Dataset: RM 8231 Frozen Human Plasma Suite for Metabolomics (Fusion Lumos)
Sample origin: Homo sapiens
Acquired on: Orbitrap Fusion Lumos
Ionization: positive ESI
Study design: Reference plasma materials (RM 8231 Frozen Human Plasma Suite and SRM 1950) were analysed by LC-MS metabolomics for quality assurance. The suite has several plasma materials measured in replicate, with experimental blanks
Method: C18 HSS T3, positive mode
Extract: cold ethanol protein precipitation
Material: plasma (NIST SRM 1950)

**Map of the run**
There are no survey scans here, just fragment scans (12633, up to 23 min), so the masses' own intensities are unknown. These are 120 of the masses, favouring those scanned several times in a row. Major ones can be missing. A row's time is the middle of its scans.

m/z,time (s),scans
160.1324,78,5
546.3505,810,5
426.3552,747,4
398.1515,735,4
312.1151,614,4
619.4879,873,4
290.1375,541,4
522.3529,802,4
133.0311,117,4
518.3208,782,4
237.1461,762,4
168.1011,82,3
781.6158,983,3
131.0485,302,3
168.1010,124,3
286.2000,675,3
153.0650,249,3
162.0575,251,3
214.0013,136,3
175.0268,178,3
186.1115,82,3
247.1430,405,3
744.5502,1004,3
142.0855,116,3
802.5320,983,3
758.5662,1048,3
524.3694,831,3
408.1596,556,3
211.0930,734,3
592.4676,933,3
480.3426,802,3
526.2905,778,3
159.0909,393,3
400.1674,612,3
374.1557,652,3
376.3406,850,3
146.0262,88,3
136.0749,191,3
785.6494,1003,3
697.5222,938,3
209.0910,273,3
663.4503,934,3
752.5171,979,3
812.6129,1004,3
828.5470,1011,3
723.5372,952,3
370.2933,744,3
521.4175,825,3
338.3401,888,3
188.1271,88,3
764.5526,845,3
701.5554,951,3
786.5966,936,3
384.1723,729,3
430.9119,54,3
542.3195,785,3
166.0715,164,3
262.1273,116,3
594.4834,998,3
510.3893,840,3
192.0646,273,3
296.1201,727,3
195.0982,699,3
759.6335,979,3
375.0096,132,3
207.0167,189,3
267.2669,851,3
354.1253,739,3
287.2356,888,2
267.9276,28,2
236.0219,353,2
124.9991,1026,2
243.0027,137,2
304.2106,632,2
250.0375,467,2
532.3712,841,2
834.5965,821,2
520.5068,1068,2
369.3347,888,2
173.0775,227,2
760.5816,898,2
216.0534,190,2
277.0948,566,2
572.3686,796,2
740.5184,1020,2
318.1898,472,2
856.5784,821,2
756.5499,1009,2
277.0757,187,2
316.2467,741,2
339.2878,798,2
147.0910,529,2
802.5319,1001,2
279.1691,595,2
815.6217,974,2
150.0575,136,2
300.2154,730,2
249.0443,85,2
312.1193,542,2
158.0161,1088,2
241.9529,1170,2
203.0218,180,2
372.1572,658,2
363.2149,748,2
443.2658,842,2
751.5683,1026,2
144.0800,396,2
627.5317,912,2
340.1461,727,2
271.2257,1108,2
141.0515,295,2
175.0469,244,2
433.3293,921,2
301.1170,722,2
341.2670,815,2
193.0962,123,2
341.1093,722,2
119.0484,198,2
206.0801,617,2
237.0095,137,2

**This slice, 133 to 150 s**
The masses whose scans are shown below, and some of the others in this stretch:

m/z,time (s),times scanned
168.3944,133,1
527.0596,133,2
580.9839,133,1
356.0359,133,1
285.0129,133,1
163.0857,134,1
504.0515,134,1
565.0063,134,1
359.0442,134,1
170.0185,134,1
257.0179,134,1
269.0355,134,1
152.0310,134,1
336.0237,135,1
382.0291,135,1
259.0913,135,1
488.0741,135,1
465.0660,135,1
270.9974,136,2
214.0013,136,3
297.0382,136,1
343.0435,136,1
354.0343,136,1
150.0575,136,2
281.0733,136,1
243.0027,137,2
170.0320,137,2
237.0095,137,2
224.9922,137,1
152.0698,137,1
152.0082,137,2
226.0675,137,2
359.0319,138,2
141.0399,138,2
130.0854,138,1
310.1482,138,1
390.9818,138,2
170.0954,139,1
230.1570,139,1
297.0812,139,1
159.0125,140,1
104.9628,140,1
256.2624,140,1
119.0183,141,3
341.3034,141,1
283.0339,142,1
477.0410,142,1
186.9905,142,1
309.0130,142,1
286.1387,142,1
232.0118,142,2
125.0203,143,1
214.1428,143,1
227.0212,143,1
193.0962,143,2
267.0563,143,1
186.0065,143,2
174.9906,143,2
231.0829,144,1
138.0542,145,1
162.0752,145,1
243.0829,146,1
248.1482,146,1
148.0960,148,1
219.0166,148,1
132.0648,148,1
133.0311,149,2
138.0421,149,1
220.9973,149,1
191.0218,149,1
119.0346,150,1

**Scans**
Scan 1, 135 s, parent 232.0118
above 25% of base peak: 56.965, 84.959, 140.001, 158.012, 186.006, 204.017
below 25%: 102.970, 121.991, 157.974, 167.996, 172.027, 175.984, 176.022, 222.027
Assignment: Probably not a sample metabolite as such: calcium adduct ion, CaC6H10NO6+. (p = 0.95)

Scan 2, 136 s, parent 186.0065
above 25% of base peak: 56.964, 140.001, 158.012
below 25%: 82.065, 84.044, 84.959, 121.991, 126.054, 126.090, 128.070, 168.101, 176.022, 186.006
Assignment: Probably not a sample metabolite as such: calcium adduct ion, CaC5H8NO4+. (p = 0.73)

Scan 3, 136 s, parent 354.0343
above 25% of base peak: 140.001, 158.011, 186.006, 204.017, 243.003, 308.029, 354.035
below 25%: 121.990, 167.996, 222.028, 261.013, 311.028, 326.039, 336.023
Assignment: Neutral losses: H2O to 336.023, CO to 326.039, CH2O2 to 308.029. No confident formula. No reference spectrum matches.

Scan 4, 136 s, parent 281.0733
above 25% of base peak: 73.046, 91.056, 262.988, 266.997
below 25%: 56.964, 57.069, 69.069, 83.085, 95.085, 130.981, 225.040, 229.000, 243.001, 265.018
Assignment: Reads as siloxane background ion. (p = 0.98)

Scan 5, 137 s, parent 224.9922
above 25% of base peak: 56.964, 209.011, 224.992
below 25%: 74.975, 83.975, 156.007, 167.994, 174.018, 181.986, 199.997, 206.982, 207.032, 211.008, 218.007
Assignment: Probably not a sample metabolite as such: calcium adduct ion, CaC5H5N4O4+. (p = 0.51)

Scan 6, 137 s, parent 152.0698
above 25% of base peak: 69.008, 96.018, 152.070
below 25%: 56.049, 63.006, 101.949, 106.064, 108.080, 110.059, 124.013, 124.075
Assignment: Ion formula C8H10NO2+; adduct and structure open. A better scan would help confirm this. Much of the strong signal is not assigned to this ion.

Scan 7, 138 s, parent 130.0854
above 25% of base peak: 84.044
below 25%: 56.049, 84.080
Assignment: Likely formula C6H11NO2 ([M+H]+, ion C6H12NO2+). (p = 0.89).
Peaks:
84.080 C5H10N+ (CH2O2 lost)
84.044 C4H6NO+ (C2H6O lost)
56.049 C3H6N+ (C3H6O2 lost)

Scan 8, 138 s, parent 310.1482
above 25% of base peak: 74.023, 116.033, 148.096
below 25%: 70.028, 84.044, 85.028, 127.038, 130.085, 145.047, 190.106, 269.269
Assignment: Ion formula C12H24NO8+; adduct and structure open. (p = 1.00).
Peaks:
190.106 C8H16NO4+
148.096 C6H14NO3+
130.085 C6H12NO2+
127.038 C6H7O3+
116.033 C4H6NO3+
85.028 C4H5O2+
84.044 C4H6NO+
74.023 C2H4NO2+
70.028 C3H4NO+

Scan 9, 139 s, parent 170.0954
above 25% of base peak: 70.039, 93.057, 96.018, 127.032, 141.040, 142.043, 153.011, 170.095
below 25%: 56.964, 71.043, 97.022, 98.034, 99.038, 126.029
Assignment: Ion formula C12H12N+; adduct and structure open. Much of the strong signal is not assigned to this ion.

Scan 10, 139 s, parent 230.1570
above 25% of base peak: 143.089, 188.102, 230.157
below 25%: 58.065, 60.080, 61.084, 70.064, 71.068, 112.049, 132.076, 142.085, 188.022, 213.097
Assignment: Ion formula C11H21N2O3+; adduct and structure open. What was isolated is the M+1 isotope of that ion.

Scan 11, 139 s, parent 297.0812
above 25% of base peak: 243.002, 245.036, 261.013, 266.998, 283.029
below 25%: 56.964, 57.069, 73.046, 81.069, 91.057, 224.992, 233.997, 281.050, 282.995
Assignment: Small ions: 81.069 C6H9+, 57.069 C4H9+. No confident formula. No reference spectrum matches.

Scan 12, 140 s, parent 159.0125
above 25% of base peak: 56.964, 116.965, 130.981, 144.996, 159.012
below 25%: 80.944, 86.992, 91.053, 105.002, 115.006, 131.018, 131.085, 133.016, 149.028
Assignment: Neutral losses: CO to 131.018, C2H4 to 130.981, C3H6 to 116.965. No confident formula. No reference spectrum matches.

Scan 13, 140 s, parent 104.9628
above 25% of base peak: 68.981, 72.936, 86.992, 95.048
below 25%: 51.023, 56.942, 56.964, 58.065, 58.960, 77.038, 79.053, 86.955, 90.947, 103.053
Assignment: Neutral losses: CH4O to 72.936. No confident formula. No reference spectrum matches.

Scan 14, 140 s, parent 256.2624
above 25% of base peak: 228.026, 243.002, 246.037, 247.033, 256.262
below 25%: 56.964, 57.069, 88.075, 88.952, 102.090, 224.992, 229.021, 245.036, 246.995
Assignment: Ion formula C16H34NO+; adduct and structure open. A better scan would help confirm this. Much of the strong signal is not assigned to this ion.

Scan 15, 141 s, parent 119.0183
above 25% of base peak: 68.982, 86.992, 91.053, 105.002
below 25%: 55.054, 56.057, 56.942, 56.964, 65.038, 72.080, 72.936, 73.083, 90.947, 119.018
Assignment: Probably not a sample metabolite as such: magnesium adduct ion, MgC2H7O4+. (p = 0.87)

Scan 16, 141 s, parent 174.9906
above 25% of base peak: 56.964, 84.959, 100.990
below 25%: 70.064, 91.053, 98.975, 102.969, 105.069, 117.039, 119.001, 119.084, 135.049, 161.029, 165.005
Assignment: Probably not a sample metabolite as such: calcium adduct ion, CaC4H7O5+. A better scan would help confirm this. (p = 0.91)

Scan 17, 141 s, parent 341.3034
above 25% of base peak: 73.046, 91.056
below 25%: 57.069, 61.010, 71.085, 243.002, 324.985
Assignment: Ion formula C21H41O3+; adduct and structure open. A better scan would help confirm this. Much of the strong signal is not assigned to this ion.

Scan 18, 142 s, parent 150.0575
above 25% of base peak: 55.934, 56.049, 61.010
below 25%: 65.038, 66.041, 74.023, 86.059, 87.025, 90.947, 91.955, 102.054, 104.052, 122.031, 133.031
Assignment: Likely Methionine, CSCCC(N)C(=O)O (C5H11NO2S, [M+H]+). (p = 0.78). Class: Carboxylic acids and derivatives.
Possible structures for C5H11NO2S [M+H]+ (probability):
Methionine, CSCCC(N)C(=O)O (0.78)
not listed (0.22)
Peaks:
133.031 C5H9O2S+ (NH3 lost)
104.052 C4H10NS+ (CH2O2 lost)
102.054 C4H8NO2+ (CH4S lost)
87.025 C4H7S+ (CH5NO2 lost)
86.059 C4H8NO+ (CH4OS lost)
74.023 C2H4NO2+ (C3H8S lost)
65.038 C5H5+
61.010 C2H5S+ (C3H7NO2 lost)
56.049 C3H6N+ (C2H6O2S lost)

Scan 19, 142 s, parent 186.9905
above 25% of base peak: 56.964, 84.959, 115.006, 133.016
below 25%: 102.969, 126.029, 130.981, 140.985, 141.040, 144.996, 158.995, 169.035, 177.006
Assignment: Reads as metal adduct ion. (p = 0.54)

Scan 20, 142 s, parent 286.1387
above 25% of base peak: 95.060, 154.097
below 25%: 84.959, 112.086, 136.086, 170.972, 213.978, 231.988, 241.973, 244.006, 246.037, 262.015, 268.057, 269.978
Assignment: Likely formula C12H19N3O5 ([M+H]+, ion C12H20N3O5+). (p = 0.92). Class: Organooxygen compounds. A better scan would help confirm this.
Possible structures for C12H19N3O5 [M+H]+ (probability):
CC(=O)NCCc1cn(C2OC(CO)C(O)C2O)cn1 (in silico) (0.18)
not listed (0.82)
Peaks:
154.097 C7H12N3O+
136.086 C7H10N3+
112.086 C5H10N3+
95.060 C5H7N2+

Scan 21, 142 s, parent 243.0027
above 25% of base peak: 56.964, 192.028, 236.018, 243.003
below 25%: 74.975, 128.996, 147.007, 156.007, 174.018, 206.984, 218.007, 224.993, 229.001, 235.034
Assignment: Probably not a sample metabolite as such: calcium adduct ion, CaC5H7N4O5+. (p = 0.58)

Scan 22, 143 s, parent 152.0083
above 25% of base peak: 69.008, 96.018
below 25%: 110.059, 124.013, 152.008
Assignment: Likely formula C5HN3O3 ([M+H]+, ion C5H2N3O3+). (p = 0.78).
Peaks:
152.008 precursor
124.013 C4H2N3O2+ (CO lost)
96.018 C3H2N3O+ (C2O2 lost)
69.008 C2HN2O+ (C3HNO2 lost)

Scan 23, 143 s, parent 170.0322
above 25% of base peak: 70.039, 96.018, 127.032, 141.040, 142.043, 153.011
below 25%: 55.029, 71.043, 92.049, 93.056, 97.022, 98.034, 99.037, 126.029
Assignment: Small ions: 96.018 C3H2N3O+, 70.039 C2H4N3+, 55.029 C2H3N2+. No confident formula. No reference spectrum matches.

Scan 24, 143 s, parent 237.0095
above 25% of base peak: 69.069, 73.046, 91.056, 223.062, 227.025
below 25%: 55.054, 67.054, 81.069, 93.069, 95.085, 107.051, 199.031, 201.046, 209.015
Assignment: Neutral losses: CO to 209.015. No confident formula. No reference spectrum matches.

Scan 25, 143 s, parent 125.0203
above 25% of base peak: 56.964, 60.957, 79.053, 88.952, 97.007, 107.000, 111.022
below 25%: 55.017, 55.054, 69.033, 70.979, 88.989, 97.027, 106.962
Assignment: Tentative composition C4H6NaO3+. Much of the strong signal is not assigned to this ion.

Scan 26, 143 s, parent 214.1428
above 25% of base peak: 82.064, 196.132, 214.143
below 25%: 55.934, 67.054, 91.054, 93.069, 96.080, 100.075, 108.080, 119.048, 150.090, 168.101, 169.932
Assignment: Likely formula C11H19NO3 ([M+H]+, ion C11H20NO3+). (p = 0.99). Class: Tropane alkaloids.
Peaks:
214.143 precursor
196.132 C11H18NO2+ (H2O lost)
168.101 C9H14NO2+ (C2H6O lost)
150.090 C9H12NO+
119.048 C8H7O+
108.080 C7H10N+
100.075 C5H10NO+
96.080 C6H10N+
91.054 C7H7+
82.064 C5H8N+

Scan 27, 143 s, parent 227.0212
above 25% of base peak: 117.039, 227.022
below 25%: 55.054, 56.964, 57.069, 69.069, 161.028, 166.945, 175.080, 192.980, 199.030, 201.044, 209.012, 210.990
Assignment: Small ions: 69.069 C5H9+, 57.069 C4H9+, 55.054 C4H7+. No confident formula. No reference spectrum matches.

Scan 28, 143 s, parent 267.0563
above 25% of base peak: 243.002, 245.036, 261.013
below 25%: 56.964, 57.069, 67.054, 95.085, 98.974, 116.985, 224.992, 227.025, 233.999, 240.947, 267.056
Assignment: Small ions: 67.054 C5H7+, 57.069 C4H9+. No confident formula. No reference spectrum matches.

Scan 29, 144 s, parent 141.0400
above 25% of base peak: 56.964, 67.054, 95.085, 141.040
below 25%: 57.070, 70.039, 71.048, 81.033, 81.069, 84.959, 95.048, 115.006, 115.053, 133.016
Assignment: Ion formula C4H5N4O2+; adduct and structure open. A better scan would help confirm this. Much of the strong signal is not assigned to this ion.

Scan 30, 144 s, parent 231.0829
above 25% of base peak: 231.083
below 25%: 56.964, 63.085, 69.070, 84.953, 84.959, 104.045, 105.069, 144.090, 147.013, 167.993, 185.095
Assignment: Small ions: 105.069 C8H9+, 69.070 C5H9+. No confident formula. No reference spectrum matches.

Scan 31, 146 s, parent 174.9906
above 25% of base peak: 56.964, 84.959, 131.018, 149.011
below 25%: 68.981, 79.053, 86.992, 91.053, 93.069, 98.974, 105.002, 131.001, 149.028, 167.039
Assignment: Reads as metal adduct ion. (p = 0.65)

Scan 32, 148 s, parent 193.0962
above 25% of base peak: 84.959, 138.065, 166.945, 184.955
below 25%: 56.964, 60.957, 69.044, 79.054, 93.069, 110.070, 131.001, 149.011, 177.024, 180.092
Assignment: Tentative composition C10H13N2O2+. A better scan would help confirm this. Much of the strong signal is not assigned to this ion.

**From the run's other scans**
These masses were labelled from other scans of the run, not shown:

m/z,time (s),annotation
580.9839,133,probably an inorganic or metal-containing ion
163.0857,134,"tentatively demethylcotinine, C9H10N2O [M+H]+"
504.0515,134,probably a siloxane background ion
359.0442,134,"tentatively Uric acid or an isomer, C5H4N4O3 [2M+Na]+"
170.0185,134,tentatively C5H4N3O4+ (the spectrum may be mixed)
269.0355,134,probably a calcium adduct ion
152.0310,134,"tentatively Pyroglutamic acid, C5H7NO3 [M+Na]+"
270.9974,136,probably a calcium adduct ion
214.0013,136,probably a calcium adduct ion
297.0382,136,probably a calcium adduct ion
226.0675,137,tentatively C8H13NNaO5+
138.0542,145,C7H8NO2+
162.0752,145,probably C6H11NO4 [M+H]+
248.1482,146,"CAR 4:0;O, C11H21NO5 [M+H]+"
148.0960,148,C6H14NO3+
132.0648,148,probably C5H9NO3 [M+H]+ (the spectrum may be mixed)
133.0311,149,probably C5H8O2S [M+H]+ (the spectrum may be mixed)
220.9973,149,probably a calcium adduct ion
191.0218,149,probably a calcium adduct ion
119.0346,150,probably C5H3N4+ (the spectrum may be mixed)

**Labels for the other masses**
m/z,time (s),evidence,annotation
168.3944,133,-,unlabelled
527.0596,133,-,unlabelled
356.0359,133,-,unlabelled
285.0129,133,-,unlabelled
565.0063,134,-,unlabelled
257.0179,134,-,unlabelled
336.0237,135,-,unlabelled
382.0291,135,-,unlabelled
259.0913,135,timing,probably [2M+H]+ of the molecule that gives 152.0310 (tentatively Pyroglutamic acid)
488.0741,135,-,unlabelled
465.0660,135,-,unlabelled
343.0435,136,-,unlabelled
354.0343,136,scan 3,unlabelled
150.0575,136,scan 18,"likely Methionine, C5H11NO2S [M+H]+"
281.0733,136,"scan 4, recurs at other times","probably a siloxane background ion (perhaps background, or a peak's tail)"
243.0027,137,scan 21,probably a calcium adduct ion
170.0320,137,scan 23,unlabelled
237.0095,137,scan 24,unlabelled
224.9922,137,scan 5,probably a calcium adduct ion
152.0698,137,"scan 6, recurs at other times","probably C8H10NO2+ (the spectrum may be mixed) (perhaps background, or a peak's tail)"
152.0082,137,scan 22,probably C5HN3O3 [M+H]+
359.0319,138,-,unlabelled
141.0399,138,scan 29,probably C4H5N4O2+ (the spectrum may be mixed)
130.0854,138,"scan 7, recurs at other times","probably C6H11NO2 [M+H]+ (perhaps background, or a peak's tail)"
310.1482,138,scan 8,C12H24NO8+
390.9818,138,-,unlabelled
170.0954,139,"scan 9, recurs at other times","probably C12H12N+ (the spectrum may be mixed) (perhaps background, or a peak's tail)"
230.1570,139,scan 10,perhaps an isotope peak of C11H21N2O3+
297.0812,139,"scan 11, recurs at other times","unlabelled (perhaps background, or a peak's tail)"
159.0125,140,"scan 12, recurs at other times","unlabelled (perhaps background, or a peak's tail)"
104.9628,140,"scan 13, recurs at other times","unlabelled (perhaps background, or a peak's tail)"
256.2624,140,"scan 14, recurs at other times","probably C16H34NO+ (the spectrum may be mixed) (perhaps background, or a peak's tail)"
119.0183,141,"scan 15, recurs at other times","probably a magnesium adduct ion (perhaps background, or a peak's tail)"
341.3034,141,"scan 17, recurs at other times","probably C21H41O3+ (the spectrum may be mixed) (perhaps background, or a peak's tail)"
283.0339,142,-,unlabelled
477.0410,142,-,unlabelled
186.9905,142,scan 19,probably a metal adduct ion
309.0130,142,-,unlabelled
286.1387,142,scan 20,probably C12H19N3O5 [M+H]+
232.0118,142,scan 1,probably a calcium adduct ion
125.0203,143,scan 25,tentatively C4H6NaO3+ (the spectrum may be mixed)
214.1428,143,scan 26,probably C11H19NO3 [M+H]+
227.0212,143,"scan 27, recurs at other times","unlabelled (perhaps background, or a peak's tail)"
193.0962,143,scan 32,tentatively C10H13N2O2+ (the spectrum may be mixed)
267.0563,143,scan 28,unlabelled
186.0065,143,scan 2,probably a calcium adduct ion
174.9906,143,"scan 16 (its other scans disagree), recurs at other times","probably a calcium adduct ion (perhaps background, or a peak's tail)"
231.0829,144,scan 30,unlabelled
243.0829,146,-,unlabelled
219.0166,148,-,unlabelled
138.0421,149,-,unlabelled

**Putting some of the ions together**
- At 134 s, 2 masses probably come from one molecule, tentatively Pyroglutamic acid (C5H7NO3): 152.0310 [M+Na]+ and 259.0913 [2M+H]+.